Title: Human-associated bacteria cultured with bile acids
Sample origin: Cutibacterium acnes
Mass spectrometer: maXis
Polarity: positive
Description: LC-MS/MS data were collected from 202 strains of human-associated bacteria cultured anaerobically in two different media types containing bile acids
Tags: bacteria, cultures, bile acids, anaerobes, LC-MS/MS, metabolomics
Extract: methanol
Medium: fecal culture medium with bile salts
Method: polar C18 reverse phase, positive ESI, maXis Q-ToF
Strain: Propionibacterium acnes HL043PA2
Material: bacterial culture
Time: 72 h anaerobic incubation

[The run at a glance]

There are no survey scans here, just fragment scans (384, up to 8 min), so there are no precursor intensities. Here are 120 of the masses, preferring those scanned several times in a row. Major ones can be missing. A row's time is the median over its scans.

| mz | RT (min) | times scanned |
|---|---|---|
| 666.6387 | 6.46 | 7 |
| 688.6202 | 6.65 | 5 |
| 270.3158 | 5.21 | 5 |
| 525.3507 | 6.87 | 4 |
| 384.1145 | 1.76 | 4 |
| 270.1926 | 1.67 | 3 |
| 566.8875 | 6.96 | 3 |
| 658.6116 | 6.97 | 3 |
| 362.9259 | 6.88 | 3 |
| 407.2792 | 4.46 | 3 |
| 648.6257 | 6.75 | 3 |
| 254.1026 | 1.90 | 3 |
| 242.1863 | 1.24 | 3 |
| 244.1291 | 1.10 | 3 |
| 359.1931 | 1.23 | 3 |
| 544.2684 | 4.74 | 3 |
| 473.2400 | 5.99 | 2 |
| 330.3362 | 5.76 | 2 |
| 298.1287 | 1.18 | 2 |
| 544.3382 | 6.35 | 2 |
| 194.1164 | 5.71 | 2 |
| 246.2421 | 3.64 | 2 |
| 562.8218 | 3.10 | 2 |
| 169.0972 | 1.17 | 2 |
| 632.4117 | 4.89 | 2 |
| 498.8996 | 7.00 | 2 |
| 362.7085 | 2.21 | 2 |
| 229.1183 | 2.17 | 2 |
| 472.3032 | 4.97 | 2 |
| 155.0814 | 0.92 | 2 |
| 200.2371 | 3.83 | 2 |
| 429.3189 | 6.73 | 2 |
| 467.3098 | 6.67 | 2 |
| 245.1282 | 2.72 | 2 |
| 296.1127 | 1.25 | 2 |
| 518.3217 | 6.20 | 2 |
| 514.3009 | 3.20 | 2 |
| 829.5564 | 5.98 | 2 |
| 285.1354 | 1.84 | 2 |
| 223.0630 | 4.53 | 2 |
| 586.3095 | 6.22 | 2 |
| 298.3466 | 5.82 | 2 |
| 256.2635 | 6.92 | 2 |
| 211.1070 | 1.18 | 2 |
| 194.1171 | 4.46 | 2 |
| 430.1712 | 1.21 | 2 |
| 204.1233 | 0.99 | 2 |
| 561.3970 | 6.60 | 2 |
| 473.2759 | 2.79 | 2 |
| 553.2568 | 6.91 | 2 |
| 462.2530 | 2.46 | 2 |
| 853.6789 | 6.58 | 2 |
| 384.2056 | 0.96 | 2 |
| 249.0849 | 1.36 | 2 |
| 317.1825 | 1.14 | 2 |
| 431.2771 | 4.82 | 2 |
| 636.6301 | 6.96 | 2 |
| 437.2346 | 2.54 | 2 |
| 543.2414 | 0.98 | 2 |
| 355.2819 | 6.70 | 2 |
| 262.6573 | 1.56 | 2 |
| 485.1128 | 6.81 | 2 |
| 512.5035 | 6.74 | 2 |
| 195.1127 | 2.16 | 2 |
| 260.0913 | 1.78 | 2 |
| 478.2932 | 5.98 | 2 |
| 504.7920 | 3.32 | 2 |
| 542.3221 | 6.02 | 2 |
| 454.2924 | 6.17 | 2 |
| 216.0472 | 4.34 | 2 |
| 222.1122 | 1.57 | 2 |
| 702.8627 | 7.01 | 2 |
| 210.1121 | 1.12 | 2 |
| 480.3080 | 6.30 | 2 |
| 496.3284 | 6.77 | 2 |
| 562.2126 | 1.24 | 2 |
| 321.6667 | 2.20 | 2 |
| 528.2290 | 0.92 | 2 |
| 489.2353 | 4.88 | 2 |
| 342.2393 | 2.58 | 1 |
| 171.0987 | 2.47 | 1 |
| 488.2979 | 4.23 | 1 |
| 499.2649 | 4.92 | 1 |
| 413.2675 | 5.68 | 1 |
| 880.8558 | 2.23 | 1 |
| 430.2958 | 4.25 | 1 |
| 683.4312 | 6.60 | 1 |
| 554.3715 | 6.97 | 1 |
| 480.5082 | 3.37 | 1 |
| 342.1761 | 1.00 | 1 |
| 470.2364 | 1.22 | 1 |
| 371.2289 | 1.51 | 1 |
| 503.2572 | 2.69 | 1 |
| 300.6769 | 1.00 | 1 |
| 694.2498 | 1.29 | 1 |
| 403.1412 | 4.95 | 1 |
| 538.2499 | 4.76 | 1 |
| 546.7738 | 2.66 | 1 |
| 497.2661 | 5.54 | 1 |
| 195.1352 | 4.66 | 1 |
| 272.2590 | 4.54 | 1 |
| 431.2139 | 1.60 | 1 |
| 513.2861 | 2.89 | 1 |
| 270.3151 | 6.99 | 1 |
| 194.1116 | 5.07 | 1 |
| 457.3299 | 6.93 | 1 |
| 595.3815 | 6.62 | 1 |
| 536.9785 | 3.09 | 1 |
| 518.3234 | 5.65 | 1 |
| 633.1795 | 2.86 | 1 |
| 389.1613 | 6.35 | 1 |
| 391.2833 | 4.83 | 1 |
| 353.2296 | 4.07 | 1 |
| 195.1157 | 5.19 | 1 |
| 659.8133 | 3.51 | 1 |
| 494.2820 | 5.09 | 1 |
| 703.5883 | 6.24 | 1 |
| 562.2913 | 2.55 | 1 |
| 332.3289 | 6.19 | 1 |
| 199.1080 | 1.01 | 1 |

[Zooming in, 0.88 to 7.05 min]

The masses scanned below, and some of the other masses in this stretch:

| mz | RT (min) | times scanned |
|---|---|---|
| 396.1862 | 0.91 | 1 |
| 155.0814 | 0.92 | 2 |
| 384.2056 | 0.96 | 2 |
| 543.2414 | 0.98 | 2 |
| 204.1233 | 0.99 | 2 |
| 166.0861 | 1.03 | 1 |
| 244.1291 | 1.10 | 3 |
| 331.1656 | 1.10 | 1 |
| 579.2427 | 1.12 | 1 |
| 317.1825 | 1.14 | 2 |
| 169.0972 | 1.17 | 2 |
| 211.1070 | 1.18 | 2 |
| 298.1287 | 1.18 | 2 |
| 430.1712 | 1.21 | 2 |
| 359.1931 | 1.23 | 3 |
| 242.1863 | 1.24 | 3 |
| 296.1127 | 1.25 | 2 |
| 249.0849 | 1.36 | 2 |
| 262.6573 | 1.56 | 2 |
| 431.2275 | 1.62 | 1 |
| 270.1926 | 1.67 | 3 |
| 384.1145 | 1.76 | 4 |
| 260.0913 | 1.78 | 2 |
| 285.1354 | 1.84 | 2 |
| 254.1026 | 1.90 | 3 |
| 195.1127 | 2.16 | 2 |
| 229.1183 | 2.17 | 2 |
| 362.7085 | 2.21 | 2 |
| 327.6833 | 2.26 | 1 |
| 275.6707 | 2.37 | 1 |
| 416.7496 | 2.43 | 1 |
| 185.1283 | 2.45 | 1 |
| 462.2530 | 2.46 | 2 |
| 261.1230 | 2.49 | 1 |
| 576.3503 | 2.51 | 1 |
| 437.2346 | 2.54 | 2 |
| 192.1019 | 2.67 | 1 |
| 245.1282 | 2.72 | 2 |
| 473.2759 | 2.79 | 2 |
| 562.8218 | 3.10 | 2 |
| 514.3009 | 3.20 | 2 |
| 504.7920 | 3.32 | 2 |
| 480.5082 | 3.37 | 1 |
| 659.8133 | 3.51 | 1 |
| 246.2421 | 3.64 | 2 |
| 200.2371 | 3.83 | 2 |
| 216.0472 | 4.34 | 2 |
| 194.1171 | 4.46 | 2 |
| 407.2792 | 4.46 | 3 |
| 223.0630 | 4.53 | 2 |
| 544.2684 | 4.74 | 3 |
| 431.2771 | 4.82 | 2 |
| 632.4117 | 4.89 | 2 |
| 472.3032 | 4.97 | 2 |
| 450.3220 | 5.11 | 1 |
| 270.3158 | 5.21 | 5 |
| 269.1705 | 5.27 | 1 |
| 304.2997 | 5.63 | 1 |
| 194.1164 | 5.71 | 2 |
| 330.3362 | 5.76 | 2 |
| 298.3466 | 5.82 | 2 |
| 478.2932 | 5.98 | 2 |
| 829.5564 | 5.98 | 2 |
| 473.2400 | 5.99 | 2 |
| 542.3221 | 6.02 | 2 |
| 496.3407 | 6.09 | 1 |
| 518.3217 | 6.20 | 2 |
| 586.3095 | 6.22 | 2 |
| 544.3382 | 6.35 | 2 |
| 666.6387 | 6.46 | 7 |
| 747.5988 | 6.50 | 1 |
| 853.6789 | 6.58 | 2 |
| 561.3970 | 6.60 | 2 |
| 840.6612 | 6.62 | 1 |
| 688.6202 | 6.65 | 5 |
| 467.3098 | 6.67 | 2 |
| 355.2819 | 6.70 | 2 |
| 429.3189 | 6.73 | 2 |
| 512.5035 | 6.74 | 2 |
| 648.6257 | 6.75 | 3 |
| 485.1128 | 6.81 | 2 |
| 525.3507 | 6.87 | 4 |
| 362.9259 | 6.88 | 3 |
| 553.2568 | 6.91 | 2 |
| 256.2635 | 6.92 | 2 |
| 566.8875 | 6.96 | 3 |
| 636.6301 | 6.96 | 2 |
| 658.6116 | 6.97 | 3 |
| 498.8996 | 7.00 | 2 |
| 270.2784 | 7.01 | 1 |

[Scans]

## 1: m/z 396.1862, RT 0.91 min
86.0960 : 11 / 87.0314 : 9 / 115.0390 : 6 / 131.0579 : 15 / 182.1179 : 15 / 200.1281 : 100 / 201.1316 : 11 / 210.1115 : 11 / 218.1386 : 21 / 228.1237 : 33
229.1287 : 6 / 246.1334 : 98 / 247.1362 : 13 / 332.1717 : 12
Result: Ion formula probably C16H30NO10+.
Fragment ions:
- 332.1717: C15H26NO7+ (CH2O2 + H2O lost)
- 246.1334: C11H20NO5+
- 228.1237: C11H18NO4+
- 218.1386: C10H20NO4+
- 210.1115: C11H16NO3+
- 200.1281: C10H18NO3+
- 182.1179: C10H16NO2+
- 115.0390: C5H7O3+
- 86.0960: C5H12N+

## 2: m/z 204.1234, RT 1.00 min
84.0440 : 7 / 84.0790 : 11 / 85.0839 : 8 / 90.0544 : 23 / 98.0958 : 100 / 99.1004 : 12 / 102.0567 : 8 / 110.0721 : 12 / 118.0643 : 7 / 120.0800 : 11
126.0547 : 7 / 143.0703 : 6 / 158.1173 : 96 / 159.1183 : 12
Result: The ion is C9H18NO4+. Likely class: Carboxylic acids and derivatives.
Fragment ions:
- 158.1173: C8H16NO2+ (CH2O2 lost)
- 143.0703: C7H11O3+ (C2H7NO lost)
- 126.0547: C6H8NO2+
- 120.0800: C8H10N+
- 118.0643: C8H8N+
- 98.0958: C6H12N+
- 90.0544: C3H8NO2+
- 84.0440: C4H6NO+

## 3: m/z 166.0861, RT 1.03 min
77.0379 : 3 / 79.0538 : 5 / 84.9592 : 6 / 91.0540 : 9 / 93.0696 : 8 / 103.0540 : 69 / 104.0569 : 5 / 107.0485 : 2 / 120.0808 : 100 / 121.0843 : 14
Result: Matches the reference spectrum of Phenylalanine. Formula C9H11NO2, ion [M+H]+, structure NC(Cc1ccccc1)C(=O)O. Belongs to Organic acids and derivatives > Carboxylic acids and derivatives.
Fragment ions:
- 120.0808: C8H10N+ phenylalanine immonium
- 107.0485: C7H7O+ (C2H5NO lost)
- 103.0540: C8H7+ (CH5NO2 lost)
- 93.0696: C7H9+ (piece *Cc1ccccc1)
- 91.0540: C7H7+ benzyl/tropylium
- 79.0538: C6H7+ (piece *c1ccccc1)

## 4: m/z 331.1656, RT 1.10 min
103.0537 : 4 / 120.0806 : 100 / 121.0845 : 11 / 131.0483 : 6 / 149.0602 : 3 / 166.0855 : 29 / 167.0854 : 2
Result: Comes out with scan 3, and together they fit one molecule, C9H11NO2, as [M+H]+ there and [2M+H]+ here. The ion is then C18H23N2O4+.
Fragment ions:
- 166.0855: C9H12NO2+
- 131.0483: C9H7O+
- 120.0806: C8H10N+

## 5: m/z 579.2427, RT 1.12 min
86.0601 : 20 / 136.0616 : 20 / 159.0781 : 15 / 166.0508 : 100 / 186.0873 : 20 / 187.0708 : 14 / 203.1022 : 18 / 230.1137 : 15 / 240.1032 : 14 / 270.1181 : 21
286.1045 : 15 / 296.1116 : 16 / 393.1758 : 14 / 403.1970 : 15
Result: Low-mass fragments fit 86.0601 C4H8NO+.

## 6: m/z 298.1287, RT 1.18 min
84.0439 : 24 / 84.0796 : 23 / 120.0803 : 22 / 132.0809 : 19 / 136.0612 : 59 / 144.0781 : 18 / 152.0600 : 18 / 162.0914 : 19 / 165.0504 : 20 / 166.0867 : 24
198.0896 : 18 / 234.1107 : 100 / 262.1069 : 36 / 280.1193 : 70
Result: The ion is C14H20NO6+.
Fragment ions:
- 280.1193: C14H18NO5+ (H2O lost)
- 262.1069: C14H16NO4+ (2 H2O lost)
- 198.0896: C10H14O4+•
- 166.0867: C9H12NO2+
- 162.0914: C10H12NO+
- 136.0612: C4H10NO4+
- 132.0809: C9H10N+
- 120.0803: C8H10N+
- 84.0439: C4H6NO+

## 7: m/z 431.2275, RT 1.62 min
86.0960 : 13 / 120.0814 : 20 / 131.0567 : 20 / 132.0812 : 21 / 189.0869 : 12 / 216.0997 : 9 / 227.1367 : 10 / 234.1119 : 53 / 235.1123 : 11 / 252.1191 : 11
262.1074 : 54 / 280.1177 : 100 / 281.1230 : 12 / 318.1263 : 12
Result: Low-mass fragments fit 132.0812 C9H10N+, 120.0814 C8H10N+, 86.0960 C5H12N+.

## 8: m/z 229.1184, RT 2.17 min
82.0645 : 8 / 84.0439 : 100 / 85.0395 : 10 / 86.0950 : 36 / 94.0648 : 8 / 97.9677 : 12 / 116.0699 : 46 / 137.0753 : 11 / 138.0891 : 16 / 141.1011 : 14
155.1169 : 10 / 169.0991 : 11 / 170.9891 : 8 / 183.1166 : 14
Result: The ion is C10H17N2O4+. Likely class: Carboxylic acids and derivatives.
Fragment ions:
- 116.0699: C5H10NO2+
- 94.0648: C6H8N+
- 85.0395: C3H5N2O+
- 84.0439: C4H6NO+
- 82.0645: C5H8N+

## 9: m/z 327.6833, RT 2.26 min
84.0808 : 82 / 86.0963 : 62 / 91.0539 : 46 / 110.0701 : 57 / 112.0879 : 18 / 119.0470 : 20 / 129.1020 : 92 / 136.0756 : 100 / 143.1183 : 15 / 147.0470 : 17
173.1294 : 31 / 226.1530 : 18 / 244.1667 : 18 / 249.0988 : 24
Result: Low-mass fragments fit 91.0539 C7H7+, 86.0963 C5H12N+, 84.0808 C5H10N+.

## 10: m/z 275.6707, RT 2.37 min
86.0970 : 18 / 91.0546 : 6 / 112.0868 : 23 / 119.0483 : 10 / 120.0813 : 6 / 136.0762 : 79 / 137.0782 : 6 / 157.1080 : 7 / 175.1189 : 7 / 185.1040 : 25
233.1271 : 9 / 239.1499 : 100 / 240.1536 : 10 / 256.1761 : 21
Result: Not annotated.

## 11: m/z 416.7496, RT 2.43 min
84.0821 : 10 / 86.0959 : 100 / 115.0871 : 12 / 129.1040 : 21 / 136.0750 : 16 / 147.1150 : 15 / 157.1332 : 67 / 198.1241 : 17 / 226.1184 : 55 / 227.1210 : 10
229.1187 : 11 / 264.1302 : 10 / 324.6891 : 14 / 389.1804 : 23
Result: Low-mass fragments fit 115.0871 C5H11N2O+, 86.0959 C5H12N+.

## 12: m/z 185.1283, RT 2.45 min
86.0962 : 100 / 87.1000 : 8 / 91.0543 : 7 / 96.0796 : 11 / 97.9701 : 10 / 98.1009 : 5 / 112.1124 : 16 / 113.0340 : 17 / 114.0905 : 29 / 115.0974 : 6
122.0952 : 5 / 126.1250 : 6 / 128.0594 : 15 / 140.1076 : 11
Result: The ion is C9H17N2O2+. Likely class: Carboxylic acids and derivatives.
Fragment ions:
- 140.1076: C8H14NO+ (CH3NO lost)
- 114.0905: C6H12NO+ (C3H5NO lost)
- 113.0340: C4H5N2O2+ (C5H12 lost)
- 112.1124: C7H14N+ (C2H3NO2 lost)
- 91.0543: C7H7+
- 86.0962: C5H12N+ (C4H5NO2 lost)

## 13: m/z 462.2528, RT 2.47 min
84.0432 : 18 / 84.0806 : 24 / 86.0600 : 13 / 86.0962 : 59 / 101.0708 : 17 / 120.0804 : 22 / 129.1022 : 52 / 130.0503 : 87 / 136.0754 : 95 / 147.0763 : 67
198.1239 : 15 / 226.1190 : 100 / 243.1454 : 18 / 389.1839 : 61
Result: Low-mass fragments fit 147.0763 C5H11N2O3+, 130.0503 C5H8NO3+, 120.0804 C8H10N+, 101.0708 C4H9N2O+, 86.0962 C5H12N+, 86.0600 C4H8NO+, 84.0806 C5H10N+.

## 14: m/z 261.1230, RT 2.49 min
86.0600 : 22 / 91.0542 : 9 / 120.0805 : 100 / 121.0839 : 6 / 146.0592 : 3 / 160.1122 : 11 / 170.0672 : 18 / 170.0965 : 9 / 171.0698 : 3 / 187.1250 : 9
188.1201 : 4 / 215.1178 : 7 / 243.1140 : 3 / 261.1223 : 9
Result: The ion is C14H17N2O3+. Likely class: Carboxylic acids and derivatives.
Fragment ions:
- 261.1223: C14H17N2O3+ (precursor)
- 215.1178: C13H15N2O+ (CH2O2 lost)
- 170.0965: C12H12N+ (C2H5NO3 lost)
- 160.1122: C11H14N+
- 120.0805: C8H10N+
- 91.0542: C7H7+
- 86.0600: C4H8NO+

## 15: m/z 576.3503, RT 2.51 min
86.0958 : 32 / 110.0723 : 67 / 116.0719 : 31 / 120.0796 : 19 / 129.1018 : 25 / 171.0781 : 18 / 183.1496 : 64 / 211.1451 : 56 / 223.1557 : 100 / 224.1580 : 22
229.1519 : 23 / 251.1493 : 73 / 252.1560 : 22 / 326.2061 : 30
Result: Ion C28H46N7O6+, likely [M+H]+ of C28H45N7O6; structure open. Likely class: Polypeptides.
Fragment ions:
- 223.1557: C11H19N4O+
- 211.1451: C11H19N2O2+
- 183.1496: C10H19N2O+
- 171.0781: C10H9N3+•
- 129.1018: C6H13N2O+
- 86.0958: C5H12N+
Chance of each structure for C28H45N7O6 [M+H]+:
- CC(C)CC(NC(=O)C1CCCN1C(=O)C(CC(C)C)NC(=O)C(N)Cc1cnc[nH]1)C(=O)N1CCCC1C(=O)O 0.13
- CCC(C)C(NC(=O)C1CCCN1C(=O)C(NC(=O)C(N)Cc1cnc[nH]1)C(C)CC)C(=O)N1CCCC1C(=O)O (in silico) 0.04
- CCC(C)C(NC(=O)C(N)Cc1cnc[nH]1)C(=O)N1CCCC1C(=O)NC(CC(C)C)C(=O)N1CCCC1C(=O)O (in silico) 0.03
- none of these 0.80

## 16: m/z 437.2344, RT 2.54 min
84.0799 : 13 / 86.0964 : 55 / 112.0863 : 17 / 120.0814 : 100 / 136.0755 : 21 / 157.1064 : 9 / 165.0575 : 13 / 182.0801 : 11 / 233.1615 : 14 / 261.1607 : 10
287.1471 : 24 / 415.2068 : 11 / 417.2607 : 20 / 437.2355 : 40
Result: Low-mass fragments fit 120.0814 C8H10N+, 112.0863 C5H10N3+, 86.0964 C5H12N+, 84.0799 C5H10N+.

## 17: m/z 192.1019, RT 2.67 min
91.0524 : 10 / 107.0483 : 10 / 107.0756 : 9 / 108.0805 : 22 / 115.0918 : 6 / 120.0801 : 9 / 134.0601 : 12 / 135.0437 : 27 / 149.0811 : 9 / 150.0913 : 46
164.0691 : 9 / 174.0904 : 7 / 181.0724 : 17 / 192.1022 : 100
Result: The ion is C11H14NO2+. Likely class: Pyridines and derivatives.
Fragment ions:
- 192.1022: C11H14NO2+ (precursor)
- 174.0904: C11H12NO+ (H2O lost)
- 150.0913: C9H12NO+ (C2H2O lost)
- 135.0437: C8H7O2+ (C3H7N lost)
- 134.0601: C8H8NO+ (C3H6O lost)
- 120.0801: C8H10N+ (C3H4O2 lost)
- 108.0805: C7H10N+ (C4H4O2 lost)
- 107.0483: C7H7O+ (C4H7NO lost)

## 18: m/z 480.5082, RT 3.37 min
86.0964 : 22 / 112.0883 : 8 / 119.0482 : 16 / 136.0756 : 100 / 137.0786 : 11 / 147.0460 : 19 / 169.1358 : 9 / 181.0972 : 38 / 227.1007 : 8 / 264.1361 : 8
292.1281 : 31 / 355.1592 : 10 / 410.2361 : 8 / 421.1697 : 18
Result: Low-mass fragments fit 86.0964 C5H12N+.

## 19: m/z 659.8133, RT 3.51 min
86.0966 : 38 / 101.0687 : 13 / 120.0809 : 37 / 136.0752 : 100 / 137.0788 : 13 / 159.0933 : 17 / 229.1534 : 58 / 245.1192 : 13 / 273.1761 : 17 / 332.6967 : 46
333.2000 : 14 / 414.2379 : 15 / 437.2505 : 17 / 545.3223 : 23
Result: Low-mass fragments fit 120.0809 C8H10N+, 86.0966 C5H12N+.

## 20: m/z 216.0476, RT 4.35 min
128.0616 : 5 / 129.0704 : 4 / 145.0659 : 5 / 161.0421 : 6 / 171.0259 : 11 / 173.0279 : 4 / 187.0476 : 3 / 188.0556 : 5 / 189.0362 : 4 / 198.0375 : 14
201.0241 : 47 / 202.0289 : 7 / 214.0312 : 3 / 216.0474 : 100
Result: Ion C12H10NOS+, likely [M+H]+ of C12H9NOS; structure open.
Fragment ions:
- 216.0474: C12H10NOS+ (precursor)
- 201.0241: C11H7NOS+•
- 198.0375: C12H8NS+ (H2O lost)
- 189.0362: C11H9OS+ (HCN lost)
- 171.0259: C11H7S+ (CH3NO lost)
- 161.0421: C10H9S+ (C2HNO lost)
- 129.0704: C10H9+ (C2HNOS lost)
- 128.0616: C10H8+•

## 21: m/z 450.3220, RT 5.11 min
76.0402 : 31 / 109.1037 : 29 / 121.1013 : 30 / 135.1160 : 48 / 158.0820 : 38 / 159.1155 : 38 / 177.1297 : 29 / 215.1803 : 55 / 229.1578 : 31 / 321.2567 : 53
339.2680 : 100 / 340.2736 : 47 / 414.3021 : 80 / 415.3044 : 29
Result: Tentative: Glycoursodeoxycholic acid (C26H43NO5, [M+H]+), CC(CCC(O)=NCC(=O)O)C1CCC2C3C(O)CC4CC(O)CCC4(C)C3CCC12C, or a close isomer. Could also be glycodeoxycholic acid (CC(CCC(=O)NCC(=O)O)C1CCC2C3CCC4CC(O)CCC4(C)C3CC(O)C12C). Compound class: Lipids and lipid-like molecules > Steroids and steroid derivatives.
Fragment ions:
- 414.3021: C26H40NO3+ (2 H2O lost)
- 339.2680: C24H35O+
- 321.2567: C24H33+
- 229.1578: C16H21O+
- 215.1803: C16H23+
- 158.0820: C7H12NO3+
- 135.1160: C10H15+
- 121.1013: C9H13+
- 76.0402: C2H6NO2+

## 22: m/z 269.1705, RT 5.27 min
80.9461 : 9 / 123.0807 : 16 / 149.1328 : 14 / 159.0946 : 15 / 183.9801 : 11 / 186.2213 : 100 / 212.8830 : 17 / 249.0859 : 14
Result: Not annotated.

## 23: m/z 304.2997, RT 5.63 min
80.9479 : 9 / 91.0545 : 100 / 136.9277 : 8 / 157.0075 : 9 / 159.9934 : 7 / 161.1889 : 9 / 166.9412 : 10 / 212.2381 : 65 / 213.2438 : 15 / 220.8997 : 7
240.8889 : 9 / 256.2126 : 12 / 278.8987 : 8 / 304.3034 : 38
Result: The ion is C21H38N+. Likely class: Benzene and substituted derivatives.
Fragment ions:
- 304.3034: C21H38N+ (precursor)
- 212.2381: C14H30N+ (C7H8 lost)
- 91.0545: C7H7+

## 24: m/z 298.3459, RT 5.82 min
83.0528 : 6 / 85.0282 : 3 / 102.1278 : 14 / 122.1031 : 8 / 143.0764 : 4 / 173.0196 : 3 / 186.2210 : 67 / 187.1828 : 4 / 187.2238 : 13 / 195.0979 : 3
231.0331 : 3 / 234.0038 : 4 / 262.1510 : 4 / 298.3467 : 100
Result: The ion is C20H44N+. Likely class: Organonitrogen compounds.
Fragment ions:
- 298.3467: C20H44N+ (precursor)
- 186.2210: C12H28N+
- 102.1278: C6H16N+

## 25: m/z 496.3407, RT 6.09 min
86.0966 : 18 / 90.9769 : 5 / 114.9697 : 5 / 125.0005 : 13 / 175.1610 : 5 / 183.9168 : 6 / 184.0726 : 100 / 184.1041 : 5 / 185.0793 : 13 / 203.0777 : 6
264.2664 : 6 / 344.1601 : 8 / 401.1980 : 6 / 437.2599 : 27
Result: The ion is C24H51NO7P+. Likely class: Glycerophospholipids.
Fragment ions:
- 184.0726: C5H15NO4P+
- 125.0005: C2H6O4P+
- 86.0966: C5H12N+

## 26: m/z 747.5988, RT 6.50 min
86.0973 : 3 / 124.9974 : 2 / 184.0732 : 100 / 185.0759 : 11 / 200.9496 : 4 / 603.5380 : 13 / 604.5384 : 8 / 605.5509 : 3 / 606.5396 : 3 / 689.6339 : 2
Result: A weak lead: SM 36:1;O3, C41H83N2O7P, [M+H]+. This scan alone may not settle the call.
Fragment ions:
- 184.0732: C5H15NO4P+

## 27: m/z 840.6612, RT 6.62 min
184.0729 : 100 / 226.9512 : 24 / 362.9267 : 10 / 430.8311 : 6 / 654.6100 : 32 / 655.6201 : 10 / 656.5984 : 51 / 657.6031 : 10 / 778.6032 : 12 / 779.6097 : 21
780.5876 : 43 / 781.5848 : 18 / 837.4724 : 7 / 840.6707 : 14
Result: Ion formula probably C46H93N2NaO7P+. The selected precursor is its M+1 isotope peak.

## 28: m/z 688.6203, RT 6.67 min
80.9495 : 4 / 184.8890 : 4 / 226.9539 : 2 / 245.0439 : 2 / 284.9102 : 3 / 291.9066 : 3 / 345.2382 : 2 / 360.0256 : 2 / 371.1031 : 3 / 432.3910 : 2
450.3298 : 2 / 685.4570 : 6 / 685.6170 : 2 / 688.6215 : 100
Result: The ion is C42H83NNaO4+. This ion alone may not settle the call.

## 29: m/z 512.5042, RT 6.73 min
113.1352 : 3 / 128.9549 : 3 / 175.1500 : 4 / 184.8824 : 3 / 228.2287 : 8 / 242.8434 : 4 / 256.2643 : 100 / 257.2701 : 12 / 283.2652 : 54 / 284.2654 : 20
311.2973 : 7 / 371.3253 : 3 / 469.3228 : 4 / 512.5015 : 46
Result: The ion is C32H66NO3+. This scan alone may not settle the call.
Fragment ions:
- 512.5015: C32H66NO3+ (precursor)
- 256.2643: C16H34NO+

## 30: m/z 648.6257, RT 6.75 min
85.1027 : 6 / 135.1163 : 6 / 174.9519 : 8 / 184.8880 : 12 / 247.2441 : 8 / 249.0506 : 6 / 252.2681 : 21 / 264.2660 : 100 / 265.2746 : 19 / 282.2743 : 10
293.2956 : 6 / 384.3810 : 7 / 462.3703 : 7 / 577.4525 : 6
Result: Ion formula probably C42H82NO3+.

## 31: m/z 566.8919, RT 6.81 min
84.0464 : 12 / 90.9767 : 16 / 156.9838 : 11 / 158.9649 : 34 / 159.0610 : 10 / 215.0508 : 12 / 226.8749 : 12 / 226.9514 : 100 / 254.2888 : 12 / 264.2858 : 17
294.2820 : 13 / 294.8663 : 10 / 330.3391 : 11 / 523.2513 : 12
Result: Reads as salt cluster ion. This scan alone may not settle the call.

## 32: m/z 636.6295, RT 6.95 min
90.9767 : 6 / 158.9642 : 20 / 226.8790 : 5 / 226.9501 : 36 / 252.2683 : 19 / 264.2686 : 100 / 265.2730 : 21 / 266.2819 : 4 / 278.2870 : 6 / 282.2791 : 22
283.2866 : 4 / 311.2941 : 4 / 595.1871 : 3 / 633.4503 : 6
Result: ceramide; Cer 18:1;O2/23:0; C41H81NO3; [M+H]+.
Fragment ions:
- 311.2941: C20H39O2+
- 282.2791: C18H36NO+
- 264.2686: C18H34N+
- 252.2683: C17H34N+

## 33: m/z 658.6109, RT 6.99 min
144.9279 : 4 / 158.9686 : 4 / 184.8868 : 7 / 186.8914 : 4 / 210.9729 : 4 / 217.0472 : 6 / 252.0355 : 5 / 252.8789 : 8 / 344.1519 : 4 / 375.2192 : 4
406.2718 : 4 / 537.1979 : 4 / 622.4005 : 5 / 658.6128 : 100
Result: Comes out with scan 32, and together they fit one molecule, C41H81NO3, as [M+H]+ there and [M+Na]+ here. So this ion is probably C41H81NNaO3+.

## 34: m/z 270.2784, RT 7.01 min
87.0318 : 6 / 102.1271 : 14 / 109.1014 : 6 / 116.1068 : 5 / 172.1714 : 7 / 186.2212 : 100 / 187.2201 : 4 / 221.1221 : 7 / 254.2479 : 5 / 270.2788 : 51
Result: The ion is C17H36NO+.
Fragment ions:
- 270.2788: C17H36NO+ (precursor)
- 254.2479: C16H32NO+ (CH4 lost)
- 186.2212: C12H28N+ (C5H8O lost)
- 116.1068: C6H14NO+
- 109.1014: C8H13+
- 102.1271: C6H16N+

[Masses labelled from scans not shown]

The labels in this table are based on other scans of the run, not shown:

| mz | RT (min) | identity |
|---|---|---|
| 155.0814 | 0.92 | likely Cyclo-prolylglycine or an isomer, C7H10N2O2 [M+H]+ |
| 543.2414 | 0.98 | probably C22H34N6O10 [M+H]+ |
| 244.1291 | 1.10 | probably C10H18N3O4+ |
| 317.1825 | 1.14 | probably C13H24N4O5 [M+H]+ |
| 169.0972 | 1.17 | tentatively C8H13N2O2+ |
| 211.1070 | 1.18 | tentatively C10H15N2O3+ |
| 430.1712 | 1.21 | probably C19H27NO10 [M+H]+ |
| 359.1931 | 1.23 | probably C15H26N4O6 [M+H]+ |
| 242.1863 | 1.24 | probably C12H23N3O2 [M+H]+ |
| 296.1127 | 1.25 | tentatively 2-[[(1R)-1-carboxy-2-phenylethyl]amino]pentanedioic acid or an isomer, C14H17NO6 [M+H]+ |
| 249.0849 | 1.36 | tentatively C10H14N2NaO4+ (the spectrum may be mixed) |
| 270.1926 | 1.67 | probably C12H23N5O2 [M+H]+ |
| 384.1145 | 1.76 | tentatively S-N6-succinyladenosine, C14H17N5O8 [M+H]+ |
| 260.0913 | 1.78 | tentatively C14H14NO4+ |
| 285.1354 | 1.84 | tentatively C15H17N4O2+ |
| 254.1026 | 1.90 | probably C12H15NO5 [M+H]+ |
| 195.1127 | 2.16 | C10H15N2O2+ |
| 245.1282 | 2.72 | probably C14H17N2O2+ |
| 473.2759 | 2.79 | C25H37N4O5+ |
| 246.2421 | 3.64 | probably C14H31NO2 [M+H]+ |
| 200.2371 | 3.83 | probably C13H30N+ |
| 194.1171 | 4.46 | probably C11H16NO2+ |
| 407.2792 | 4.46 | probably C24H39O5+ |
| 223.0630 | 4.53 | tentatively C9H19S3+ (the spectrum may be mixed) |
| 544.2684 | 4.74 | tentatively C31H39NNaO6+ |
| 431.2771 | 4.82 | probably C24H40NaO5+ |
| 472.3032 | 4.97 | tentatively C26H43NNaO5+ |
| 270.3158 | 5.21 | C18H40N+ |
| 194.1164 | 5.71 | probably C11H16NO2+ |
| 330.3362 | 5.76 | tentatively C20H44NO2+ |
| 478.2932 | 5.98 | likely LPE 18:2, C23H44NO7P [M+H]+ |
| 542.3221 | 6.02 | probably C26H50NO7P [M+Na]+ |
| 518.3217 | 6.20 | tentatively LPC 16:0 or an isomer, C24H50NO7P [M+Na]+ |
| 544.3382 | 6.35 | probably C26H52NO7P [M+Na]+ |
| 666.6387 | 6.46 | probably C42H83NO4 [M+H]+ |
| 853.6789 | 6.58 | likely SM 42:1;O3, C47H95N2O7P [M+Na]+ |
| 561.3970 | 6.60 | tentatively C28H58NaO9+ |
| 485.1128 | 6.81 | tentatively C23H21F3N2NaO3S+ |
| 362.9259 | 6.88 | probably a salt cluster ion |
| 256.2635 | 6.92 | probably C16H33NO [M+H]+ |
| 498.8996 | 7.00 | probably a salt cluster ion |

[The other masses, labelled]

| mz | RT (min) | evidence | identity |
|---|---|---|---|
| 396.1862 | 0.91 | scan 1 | tentatively C16H30NO10+ |
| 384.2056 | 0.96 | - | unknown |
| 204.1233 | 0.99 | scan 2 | C9H18NO4+ |
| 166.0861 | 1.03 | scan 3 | putatively Phenylalanine, C9H11NO2 [M+H]+ |
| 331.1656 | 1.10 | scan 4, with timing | probably [2M+H]+ of the molecule that gives 166.0861 (putatively Phenylalanine) |
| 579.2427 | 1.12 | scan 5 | unknown |
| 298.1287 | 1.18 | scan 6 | C14H20NO6+ |
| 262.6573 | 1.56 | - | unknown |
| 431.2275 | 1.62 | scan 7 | unknown |
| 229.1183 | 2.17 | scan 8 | C10H17N2O4+ |
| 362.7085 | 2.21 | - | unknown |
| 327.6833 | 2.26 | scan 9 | unknown |
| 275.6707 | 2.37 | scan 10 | unknown |
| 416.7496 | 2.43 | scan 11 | unknown |
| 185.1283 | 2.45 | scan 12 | C9H17N2O2+ |
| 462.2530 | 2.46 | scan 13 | unknown |
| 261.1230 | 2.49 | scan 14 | C14H17N2O3+ |
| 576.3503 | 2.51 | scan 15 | probably C28H45N7O6 [M+H]+ |
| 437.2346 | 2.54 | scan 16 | unknown |
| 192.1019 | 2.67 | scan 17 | C11H14NO2+ |
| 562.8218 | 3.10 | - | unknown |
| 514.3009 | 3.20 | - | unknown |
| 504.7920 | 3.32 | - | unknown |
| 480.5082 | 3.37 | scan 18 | unknown |
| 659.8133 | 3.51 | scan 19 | unknown |
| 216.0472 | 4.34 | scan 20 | probably C12H9NOS [M+H]+ |
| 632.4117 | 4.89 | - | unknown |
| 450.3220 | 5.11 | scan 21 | tentatively Glycoursodeoxycholic acid or an isomer, C26H43NO5 [M+H]+ |
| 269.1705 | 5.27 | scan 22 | unknown |
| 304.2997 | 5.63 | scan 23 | C21H38N+ |
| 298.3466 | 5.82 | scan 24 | C20H44N+ |
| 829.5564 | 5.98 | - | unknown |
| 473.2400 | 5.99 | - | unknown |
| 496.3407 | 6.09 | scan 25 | C24H51NO7P+ |
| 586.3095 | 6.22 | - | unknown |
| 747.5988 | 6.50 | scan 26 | tentatively SM 36:1;O3, C41H83N2O7P [M+H]+ |
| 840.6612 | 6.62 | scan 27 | perhaps an isotope peak of C46H93N2NaO7P+ |
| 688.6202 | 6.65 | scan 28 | probably C42H83NNaO4+ |
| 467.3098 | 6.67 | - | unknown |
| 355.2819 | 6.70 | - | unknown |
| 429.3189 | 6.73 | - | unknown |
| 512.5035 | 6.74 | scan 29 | probably C32H66NO3+ |
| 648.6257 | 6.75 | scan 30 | tentatively C42H82NO3+ |
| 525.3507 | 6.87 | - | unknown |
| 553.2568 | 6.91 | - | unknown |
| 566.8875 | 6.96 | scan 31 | probably a salt cluster ion |
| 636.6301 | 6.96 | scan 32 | Cer 18:1;O2/23:0, C41H81NO3 [M+H]+ |
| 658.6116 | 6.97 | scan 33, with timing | probably [M+Na]+ of the molecule that gives 636.6301 (Cer 18:1;O2/23:0) |
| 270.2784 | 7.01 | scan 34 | C17H36NO+ |

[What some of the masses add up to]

- At 1.03 min, 2 masses probably come from one molecule, putatively Phenylalanine (C9H11NO2): 166.0861 [M+H]+ and 331.1656 [2M+H]+.
- At 6.96 min, 2 masses probably come from one molecule, Cer 18:1;O2/23:0 (C41H81NO3): 636.6301 [M+H]+ and 658.6116 [M+Na]+.